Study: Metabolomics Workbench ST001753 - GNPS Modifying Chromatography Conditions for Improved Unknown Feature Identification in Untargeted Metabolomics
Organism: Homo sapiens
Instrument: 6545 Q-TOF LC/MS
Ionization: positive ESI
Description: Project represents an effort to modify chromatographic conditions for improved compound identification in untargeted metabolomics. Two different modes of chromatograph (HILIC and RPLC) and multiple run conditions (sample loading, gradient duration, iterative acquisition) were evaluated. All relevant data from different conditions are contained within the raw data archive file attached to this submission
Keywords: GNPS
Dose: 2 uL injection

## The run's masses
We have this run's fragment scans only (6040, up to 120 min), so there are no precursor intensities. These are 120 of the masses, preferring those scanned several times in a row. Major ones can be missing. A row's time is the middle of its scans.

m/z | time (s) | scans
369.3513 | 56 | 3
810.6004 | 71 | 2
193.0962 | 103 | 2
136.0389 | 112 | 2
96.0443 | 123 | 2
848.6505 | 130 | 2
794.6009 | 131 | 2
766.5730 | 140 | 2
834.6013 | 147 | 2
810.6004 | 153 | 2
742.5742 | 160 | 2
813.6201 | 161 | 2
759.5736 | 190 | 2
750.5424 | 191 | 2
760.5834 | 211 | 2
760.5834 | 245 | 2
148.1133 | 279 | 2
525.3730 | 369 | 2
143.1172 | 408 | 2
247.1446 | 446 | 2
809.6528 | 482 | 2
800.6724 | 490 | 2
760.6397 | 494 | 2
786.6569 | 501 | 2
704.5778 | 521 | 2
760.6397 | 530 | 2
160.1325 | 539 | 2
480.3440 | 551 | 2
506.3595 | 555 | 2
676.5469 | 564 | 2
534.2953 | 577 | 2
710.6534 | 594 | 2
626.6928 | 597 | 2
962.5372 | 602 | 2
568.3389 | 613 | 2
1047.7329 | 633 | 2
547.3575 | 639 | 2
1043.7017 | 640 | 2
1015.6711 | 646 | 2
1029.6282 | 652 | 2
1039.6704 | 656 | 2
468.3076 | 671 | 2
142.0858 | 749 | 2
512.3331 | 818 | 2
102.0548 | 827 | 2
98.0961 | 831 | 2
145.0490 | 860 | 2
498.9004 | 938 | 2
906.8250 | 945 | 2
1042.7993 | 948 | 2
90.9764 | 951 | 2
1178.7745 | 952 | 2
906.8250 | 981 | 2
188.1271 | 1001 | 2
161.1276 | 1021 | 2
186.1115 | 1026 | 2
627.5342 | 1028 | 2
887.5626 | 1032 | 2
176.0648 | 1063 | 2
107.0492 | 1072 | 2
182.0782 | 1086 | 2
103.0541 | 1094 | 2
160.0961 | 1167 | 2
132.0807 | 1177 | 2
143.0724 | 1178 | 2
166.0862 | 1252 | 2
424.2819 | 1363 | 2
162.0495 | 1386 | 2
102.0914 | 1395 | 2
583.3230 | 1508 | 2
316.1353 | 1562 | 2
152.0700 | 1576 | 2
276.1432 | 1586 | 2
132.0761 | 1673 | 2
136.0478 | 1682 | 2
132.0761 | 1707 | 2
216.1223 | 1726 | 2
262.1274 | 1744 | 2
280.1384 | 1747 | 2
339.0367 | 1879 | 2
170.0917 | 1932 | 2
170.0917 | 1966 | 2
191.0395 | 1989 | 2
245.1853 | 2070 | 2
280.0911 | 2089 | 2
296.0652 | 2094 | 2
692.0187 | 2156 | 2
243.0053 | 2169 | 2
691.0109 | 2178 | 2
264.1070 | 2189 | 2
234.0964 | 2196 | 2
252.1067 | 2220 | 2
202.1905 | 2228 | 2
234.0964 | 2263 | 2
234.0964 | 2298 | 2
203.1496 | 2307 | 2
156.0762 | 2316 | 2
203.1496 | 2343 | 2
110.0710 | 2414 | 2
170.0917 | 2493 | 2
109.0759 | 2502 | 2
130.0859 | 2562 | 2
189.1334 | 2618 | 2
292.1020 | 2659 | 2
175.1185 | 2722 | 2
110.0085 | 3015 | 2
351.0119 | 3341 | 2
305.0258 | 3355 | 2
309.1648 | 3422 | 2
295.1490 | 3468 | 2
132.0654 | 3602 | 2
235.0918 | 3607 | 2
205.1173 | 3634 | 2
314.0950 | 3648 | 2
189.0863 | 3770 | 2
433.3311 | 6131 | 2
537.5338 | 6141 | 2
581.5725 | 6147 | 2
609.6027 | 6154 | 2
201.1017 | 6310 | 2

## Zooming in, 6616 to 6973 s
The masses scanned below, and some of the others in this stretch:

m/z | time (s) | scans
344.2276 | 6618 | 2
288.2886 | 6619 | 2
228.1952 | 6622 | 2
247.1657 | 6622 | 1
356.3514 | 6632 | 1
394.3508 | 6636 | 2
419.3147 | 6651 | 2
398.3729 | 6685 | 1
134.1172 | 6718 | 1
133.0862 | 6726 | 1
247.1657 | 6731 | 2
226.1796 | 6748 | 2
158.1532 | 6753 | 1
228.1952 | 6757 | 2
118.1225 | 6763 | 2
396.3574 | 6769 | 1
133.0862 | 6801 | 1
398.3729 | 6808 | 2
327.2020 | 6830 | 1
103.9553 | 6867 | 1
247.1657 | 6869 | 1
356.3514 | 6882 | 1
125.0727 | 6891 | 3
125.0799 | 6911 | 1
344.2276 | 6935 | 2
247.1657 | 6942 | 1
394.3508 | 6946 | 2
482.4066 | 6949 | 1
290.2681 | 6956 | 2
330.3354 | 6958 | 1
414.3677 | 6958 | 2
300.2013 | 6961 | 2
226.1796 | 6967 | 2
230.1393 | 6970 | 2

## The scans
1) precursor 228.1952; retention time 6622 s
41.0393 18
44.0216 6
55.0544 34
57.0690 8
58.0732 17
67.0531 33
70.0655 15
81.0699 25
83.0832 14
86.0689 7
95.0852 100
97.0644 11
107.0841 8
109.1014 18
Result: The ion is C13H26NO2+.
Assigned peaks:
m/z 41.0393 C3H5+
m/z 55.0544 C4H7+
m/z 57.0690 C4H9+
m/z 67.0531 C5H7+
m/z 70.0655 C4H8N+
m/z 81.0699 C6H9+
m/z 95.0852 C7H11+
m/z 97.0644 C6H9O+
m/z 109.1014 C8H13+

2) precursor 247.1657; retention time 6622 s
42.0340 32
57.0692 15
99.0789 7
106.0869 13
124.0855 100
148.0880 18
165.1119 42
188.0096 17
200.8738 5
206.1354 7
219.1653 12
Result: Tentative composition C12H19N6+. This ion alone may not settle the call.

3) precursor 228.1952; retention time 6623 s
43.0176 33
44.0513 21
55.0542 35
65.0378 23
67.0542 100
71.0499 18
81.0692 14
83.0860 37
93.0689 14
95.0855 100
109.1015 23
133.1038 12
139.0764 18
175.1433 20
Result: The ion is C13H26NO2+.
Assigned peaks:
m/z 43.0176 C2H3O+
m/z 55.0542 C4H7+
m/z 65.0378 C5H5+
m/z 67.0542 C5H7+
m/z 71.0499 C4H7O+
m/z 81.0692 C6H9+
m/z 83.0860 C6H11+
m/z 93.0689 C7H9+
m/z 95.0855 C7H11+
m/z 109.1015 C8H13+

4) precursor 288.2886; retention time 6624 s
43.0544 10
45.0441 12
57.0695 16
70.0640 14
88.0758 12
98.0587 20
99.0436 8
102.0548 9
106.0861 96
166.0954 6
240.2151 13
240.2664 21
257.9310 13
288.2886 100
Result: The ion is C17H38NO2+.
Chance of each structure for C17H34O2 [M+NH4]+:
Methyl hexadecanoate, CCCCCCCCCCCCCCCC(=O)OC, p=0.29
FA 17:0, CCCCCCCCCCCCCCCCC(=O)O, p=0.04
something else, p=0.67
Assigned peaks:
m/z 43.0544 C3H7+
m/z 57.0695 C4H9+
m/z 70.0640 C4H8N+
m/z 88.0758 C4H10NO+
m/z 106.0861 C4H12NO2+
m/z 288.2886 C17H38NO2+ (precursor)

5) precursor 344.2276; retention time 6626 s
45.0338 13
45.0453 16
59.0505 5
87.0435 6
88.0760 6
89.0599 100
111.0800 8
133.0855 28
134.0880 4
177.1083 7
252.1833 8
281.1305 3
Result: [M+NH4]+ of C14H30O8: heptaethylene glycol, OCCOCCOCCOCCOCCOCCOCCO. Likely class: Organooxygen compounds.
Chance of each structure for C14H30O8 [M+NH4]+:
heptaethylene glycol, OCCOCCOCCOCCOCCOCCOCCO, p=0.94
something else, p=0.06
Assigned peaks:
m/z 45.0338 C2H5O+
m/z 87.0435 C4H7O2+
m/z 89.0599 C4H9O2+ from *CCOCCO
m/z 111.0800 C7H11O+
m/z 133.0855 C6H13O3+ from *CCOCCOCCO

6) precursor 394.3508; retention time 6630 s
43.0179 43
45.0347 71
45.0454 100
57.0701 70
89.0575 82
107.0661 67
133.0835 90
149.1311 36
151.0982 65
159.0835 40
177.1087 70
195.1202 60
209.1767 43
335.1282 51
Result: Low-mass fragments fit 57.0701 C4H9+, 43.0179 C2H3O+.

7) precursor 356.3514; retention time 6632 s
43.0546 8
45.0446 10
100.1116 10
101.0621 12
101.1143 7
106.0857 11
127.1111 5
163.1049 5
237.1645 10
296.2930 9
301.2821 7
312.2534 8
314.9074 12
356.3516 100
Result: Tentative composition C22H46NO2+.

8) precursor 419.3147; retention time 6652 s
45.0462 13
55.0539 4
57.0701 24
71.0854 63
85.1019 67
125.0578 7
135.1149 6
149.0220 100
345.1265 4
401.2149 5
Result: The ion is C26H43O4+. Likely class: Benzene and substituted derivatives. A better scan would help confirm this.
Assigned peaks:
m/z 55.0539 C4H7+
m/z 57.0701 C4H9+
m/z 71.0854 C5H11+
m/z 85.1019 C6H13+

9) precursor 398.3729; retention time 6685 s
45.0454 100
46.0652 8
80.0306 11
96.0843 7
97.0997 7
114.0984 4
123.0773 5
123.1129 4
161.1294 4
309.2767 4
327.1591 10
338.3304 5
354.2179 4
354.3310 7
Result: Formula candidates: C23H48N3O2+, score 0.09. Low-mass fragments fit 46.0652 C2H8N+.

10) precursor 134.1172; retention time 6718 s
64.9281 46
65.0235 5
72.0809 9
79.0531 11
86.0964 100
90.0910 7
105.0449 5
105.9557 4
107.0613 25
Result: Tentative composition C6H16NO2+. The call may need more than this one scan.
Assigned peaks:
m/z 72.0809 C4H10N+
m/z 86.0964 C5H12N+
m/z 90.0910 C4H12NO+

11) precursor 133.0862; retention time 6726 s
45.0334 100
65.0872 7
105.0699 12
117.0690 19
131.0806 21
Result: Ion C6H13O3+, likely [M+H]+ of C6H12O3; structure open.
Chance of each structure for C6H12O3 [M+H]+:
Paraldehyde, CC1OC(C)OC(C)O1, p=0.35
something else, p=0.65
Assigned peaks:
m/z 45.0334 C2H5O+

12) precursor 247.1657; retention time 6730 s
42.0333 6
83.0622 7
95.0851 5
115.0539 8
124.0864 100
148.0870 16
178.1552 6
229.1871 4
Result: Tentative composition C12H19N6+.
Assigned peaks:
m/z 42.0333 C2H4N+
m/z 95.0851 C7H11+
m/z 124.0864 C6H10N3+
m/z 148.0870 C8H10N3+

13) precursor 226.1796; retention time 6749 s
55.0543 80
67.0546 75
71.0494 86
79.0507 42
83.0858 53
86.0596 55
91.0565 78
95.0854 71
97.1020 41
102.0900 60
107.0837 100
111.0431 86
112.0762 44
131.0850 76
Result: Tentative composition C13H24NO2+.
Assigned peaks:
m/z 55.0543 C4H7+
m/z 67.0546 C5H7+
m/z 71.0494 C4H7O+
m/z 83.0858 C6H11+
m/z 86.0596 C4H8NO+
m/z 95.0854 C7H11+
m/z 97.1020 C7H13+
m/z 111.0431 C6H7O2+
m/z 112.0762 C6H10NO+
m/z 131.0850 C10H11+

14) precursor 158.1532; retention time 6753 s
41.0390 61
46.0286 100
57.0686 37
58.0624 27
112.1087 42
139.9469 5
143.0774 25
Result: Tentative composition C9H20NO+. A better scan would help confirm this.
Assigned peaks:
m/z 41.0390 C3H5+
m/z 46.0286 CH4NO+

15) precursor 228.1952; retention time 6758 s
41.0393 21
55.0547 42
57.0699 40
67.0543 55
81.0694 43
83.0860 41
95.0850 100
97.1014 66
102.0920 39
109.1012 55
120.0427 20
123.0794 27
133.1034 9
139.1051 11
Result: Ion C13H26NO2+, likely [M+H]+ of C13H25NO2; structure open. A better scan would help confirm this.
Assigned peaks:
m/z 41.0393 C3H5+
m/z 55.0547 C4H7+
m/z 57.0699 C4H9+
m/z 67.0543 C5H7+
m/z 81.0694 C6H9+
m/z 83.0860 C6H11+
m/z 95.0850 C7H11+
m/z 97.1014 C7H13+
m/z 102.0920 C5H12NO+
m/z 109.1012 C8H13+
m/z 123.0794 C8H11O+

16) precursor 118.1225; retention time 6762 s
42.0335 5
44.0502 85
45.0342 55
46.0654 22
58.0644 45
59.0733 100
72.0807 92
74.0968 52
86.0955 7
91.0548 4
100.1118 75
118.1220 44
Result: [M+H]+ of C6H15NO, probably N,N-Diethylethanolamine, CCN(CC)CCO. Likely class: Organonitrogen compounds.
Chance of each structure for C6H15NO [M+H]+:
N,N-Diethylethanolamine, CCN(CC)CCO, p=0.80
something else, p=0.20
Assigned peaks:
m/z 42.0335 C2H4N+
m/z 44.0502 C2H6N+
m/z 45.0342 C2H5O+
m/z 46.0654 C2H8N+
m/z 58.0644 C3H8N+
m/z 72.0807 C4H10N+
m/z 74.0968 C4H12N+
m/z 86.0955 C5H12N+
m/z 100.1118 C6H14N+
m/z 118.1220 C6H16NO+ (precursor)

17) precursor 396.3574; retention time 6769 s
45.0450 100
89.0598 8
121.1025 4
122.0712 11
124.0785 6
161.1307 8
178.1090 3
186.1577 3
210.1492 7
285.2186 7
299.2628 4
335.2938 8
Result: Formula candidates: C23H46N3O2+, score 0.49. Low-mass fragments fit 89.0598 C4H9O2+.

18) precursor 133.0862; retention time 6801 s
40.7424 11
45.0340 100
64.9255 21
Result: Tentative composition C6H13O3+.
Assigned peaks:
m/z 45.0340 C2H5O+

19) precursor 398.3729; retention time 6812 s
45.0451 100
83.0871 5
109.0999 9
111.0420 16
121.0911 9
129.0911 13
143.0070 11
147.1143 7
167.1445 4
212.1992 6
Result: Formula candidates: C23H48N3O2+, score 0.28. Low-mass fragments fit 129.0911 C7H13O2+.

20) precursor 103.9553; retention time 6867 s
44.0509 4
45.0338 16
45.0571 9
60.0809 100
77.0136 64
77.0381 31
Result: Unassigned.

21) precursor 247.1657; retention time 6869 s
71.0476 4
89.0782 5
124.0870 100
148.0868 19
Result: Tentative composition C12H19N6+. This ion alone may not settle the call.
Assigned peaks:
m/z 124.0870 C6H10N3+
m/z 148.0868 C8H10N3+

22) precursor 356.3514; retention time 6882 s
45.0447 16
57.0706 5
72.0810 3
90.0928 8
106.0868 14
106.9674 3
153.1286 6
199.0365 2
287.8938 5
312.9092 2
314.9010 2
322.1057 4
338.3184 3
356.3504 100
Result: Tentative composition C22H46NO2+.

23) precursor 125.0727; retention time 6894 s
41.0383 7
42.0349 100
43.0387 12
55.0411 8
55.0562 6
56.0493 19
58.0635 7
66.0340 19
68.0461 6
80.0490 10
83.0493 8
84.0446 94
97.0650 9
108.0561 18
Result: The ion is C6H9N2O+.
Assigned peaks:
m/z 41.0383 C3H5+
m/z 56.0493 C3H6N+
m/z 66.0340 C4H4N+
m/z 80.0490 C5H6N+
m/z 83.0493 C5H7O+
m/z 84.0446 C4H6NO+

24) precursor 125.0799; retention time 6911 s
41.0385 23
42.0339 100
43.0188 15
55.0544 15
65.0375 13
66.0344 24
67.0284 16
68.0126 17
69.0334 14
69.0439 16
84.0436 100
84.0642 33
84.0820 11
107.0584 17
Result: Low-mass fragments fit 69.0439 C3H5N2+, 67.0284 C3H3N2+, 42.0339 C2H4N+.

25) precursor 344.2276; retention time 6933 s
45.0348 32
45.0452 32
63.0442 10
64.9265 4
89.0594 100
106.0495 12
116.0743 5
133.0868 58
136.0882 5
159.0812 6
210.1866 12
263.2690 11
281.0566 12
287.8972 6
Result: Tentative composition C14H34NO8+. A better scan would help confirm this.

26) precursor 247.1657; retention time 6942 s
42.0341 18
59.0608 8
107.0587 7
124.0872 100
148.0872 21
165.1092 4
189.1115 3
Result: Tentative composition C12H19N6+.
Assigned peaks:
m/z 42.0341 C2H4N+
m/z 59.0608 C2H7N2+
m/z 124.0872 C6H10N3+
m/z 148.0872 C8H10N3+

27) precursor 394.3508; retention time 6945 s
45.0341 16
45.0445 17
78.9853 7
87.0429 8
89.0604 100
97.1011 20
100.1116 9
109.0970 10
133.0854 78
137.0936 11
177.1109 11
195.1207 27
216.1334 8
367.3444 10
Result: Tentatively 2-[2-[2-(2-tridecoxyethoxy)ethoxy]ethoxy]ethanol, CCCCCCCCCCCCCOCCOCCOCCOCCO or a related isomer (C21H44O5, [M+NH4]+). A better scan would help confirm this.
Assigned peaks:
m/z 45.0341 C2H5O+
m/z 87.0429 C4H7O2+
m/z 97.1011 C7H13+

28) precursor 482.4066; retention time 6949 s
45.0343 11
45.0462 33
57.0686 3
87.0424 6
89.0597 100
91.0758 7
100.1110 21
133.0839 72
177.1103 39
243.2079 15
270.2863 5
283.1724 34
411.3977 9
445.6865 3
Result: Low-mass fragments fit 100.1110 C6H14N+, 91.0758 C4H11O2+, 89.0597 C4H9O2+, 45.0343 C2H5O+. Often a marker: 89.0597 (polyethylene glycol unit); isomers are possible.

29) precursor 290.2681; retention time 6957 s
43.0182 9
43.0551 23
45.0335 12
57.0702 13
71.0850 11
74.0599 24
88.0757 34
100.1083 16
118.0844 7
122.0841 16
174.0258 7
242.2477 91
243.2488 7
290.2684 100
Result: Tentatively N,N-bis(2-hydroxyethyl)dodecan-1-amine oxide, CCCCCCCCCCCC[N+]([O-])(CCO)CCO or a related isomer (C16H35NO3, [M+H]+). Likely class: Organonitrogen compounds.
Assigned peaks:
m/z 43.0182 C2H3O+
m/z 43.0551 C3H7+
m/z 45.0335 C2H5O+
m/z 57.0702 C4H9+
m/z 71.0850 C5H11+
m/z 74.0599 C3H8NO+
m/z 88.0757 C4H10NO+
m/z 242.2477 C15H32NO+
m/z 290.2684 C16H36NO3+ (precursor)

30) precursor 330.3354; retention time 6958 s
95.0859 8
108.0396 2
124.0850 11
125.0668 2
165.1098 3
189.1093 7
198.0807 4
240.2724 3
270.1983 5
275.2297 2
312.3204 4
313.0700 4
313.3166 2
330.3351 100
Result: Tentative composition C20H44NO2+.

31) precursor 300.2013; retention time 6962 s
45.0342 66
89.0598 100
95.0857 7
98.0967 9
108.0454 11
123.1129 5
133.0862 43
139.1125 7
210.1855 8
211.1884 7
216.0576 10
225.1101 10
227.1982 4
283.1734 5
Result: [M+NH4]+ of C12H26O7, probably Hexaethylene glycol, OCCOCCOCCOCCOCCOCCO.
Chance of each structure for C12H26O7 [M+NH4]+:
Hexaethylene glycol, OCCOCCOCCOCCOCCOCCO, p=0.88
something else, p=0.12
Assigned peaks:
m/z 45.0342 C2H5O+
m/z 89.0598 C4H9O2+ from *CCOCCO
m/z 95.0857 C7H11+
m/z 133.0862 C6H13O3+ from *CCOCCOCCO
m/z 139.1125 C9H15O+
m/z 283.1734 C12H27O7+

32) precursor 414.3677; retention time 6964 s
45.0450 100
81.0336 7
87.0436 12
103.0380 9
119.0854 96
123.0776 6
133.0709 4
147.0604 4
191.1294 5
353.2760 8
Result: Formula candidates: C23H48N3O3+, score 0.68. Top candidate: [M+H]+ of C23H47N3O3. Assuming C23H48N3O3+: assigned product ions: 119.0854 C9H11+, 103.0380 C4H7O3+, 87.0436 C4H7O2+, 81.0336 C5H5O+.

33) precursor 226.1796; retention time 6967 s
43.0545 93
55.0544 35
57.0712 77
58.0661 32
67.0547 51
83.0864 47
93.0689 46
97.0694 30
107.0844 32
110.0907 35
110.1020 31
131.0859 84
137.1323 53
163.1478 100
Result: Tentative composition C13H24NO2+.
Assigned peaks:
m/z 43.0545 C3H7+
m/z 55.0544 C4H7+
m/z 67.0547 C5H7+
m/z 83.0864 C6H11+
m/z 93.0689 C7H9+
m/z 107.0844 C8H11+
m/z 131.0859 C10H11+
m/z 137.1323 C10H17+
m/z 163.1478 C12H19+

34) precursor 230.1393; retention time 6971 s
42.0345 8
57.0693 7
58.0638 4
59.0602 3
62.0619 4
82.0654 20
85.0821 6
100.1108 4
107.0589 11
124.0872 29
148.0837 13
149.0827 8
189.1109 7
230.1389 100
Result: The ion is C12H16N5+. Likely class: Diazines. A better scan would help confirm this.
Assigned peaks:
m/z 42.0345 C2H4N+
m/z 57.0693 C4H9+
m/z 59.0602 C2H7N2+
m/z 82.0654 C5H8N+
m/z 124.0872 C6H10N3+
m/z 149.0827 C7H9N4+
m/z 230.1389 C12H16N5+ (precursor)

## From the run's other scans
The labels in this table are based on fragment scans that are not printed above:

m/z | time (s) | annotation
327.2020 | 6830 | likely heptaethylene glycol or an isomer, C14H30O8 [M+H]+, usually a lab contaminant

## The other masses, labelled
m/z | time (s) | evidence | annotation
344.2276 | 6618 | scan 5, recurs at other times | heptaethylene glycol, C14H30O8 [M+NH4]+, usually a lab contaminant (perhaps background, or a peak's tail)
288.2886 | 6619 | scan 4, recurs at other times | C17H38NO2+ (perhaps background, or a peak's tail)
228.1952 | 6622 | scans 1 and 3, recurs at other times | C13H26NO2+ (perhaps background, or a peak's tail)
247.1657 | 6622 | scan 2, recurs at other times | tentatively C12H19N6+ (perhaps background, or a peak's tail)
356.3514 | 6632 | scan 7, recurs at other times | tentatively C22H46NO2+ (perhaps background, or a peak's tail)
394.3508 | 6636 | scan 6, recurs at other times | unlabelled (perhaps background, or a peak's tail)
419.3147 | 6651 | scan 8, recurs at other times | probably C26H43O4+ (perhaps background, or a peak's tail)
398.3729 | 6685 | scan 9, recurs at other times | unlabelled (perhaps background, or a peak's tail)
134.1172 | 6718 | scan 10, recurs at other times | tentatively C6H16NO2+ (perhaps background, or a peak's tail)
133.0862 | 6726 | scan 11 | probably C6H12O3 [M+H]+
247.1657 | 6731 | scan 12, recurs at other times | tentatively C12H19N6+ (perhaps background, or a peak's tail)
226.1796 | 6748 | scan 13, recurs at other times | tentatively C13H24NO2+ (perhaps background, or a peak's tail)
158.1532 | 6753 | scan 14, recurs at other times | tentatively C9H20NO+ (perhaps background, or a peak's tail)
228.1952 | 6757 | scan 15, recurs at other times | probably C13H25NO2 [M+H]+ (perhaps background, or a peak's tail)
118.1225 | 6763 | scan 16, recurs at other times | likely N,N-Diethylethanolamine, C6H15NO [M+H]+, usually a lab contaminant (perhaps background, or a peak's tail)
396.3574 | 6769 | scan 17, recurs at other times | unlabelled (perhaps background, or a peak's tail)
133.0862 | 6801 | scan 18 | tentatively C6H13O3+
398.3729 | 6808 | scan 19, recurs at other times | unlabelled (perhaps background, or a peak's tail)
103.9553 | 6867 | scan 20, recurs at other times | unlabelled (perhaps background, or a peak's tail)
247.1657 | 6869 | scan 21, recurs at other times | tentatively C12H19N6+ (perhaps background, or a peak's tail)
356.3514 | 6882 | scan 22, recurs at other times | tentatively C22H46NO2+ (perhaps background, or a peak's tail)
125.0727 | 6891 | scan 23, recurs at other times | C6H9N2O+ (perhaps background, or a peak's tail)
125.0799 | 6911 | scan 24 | unlabelled
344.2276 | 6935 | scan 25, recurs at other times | tentatively C14H34NO8+ (perhaps background, or a peak's tail)
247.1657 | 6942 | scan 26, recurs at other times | tentatively C12H19N6+ (perhaps background, or a peak's tail)
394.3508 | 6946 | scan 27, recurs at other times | tentatively 2-[2-[2-(2-tridecoxyethoxy)ethoxy]ethoxy]ethanol or an isomer, C21H44O5 [M+NH4]+, usually a lab contaminant (perhaps background, or a peak's tail)
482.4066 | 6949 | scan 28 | unlabelled
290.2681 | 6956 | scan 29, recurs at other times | tentatively N,N-bis(2-hydroxyethyl)dodecan-1-amine oxide or an isomer, C16H35NO3 [M+H]+, usually a lab contaminant (perhaps background, or a peak's tail)
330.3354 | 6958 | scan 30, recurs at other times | tentatively C20H44NO2+ (perhaps background, or a peak's tail)
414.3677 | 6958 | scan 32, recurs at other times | unlabelled (perhaps background, or a peak's tail)
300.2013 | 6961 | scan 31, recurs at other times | likely Hexaethylene glycol, C12H26O7 [M+NH4]+, usually a lab contaminant (perhaps background, or a peak's tail)
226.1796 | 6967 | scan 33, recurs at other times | tentatively C13H24NO2+ (perhaps background, or a peak's tail)
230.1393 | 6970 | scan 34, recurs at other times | probably C12H16N5+ (perhaps background, or a peak's tail)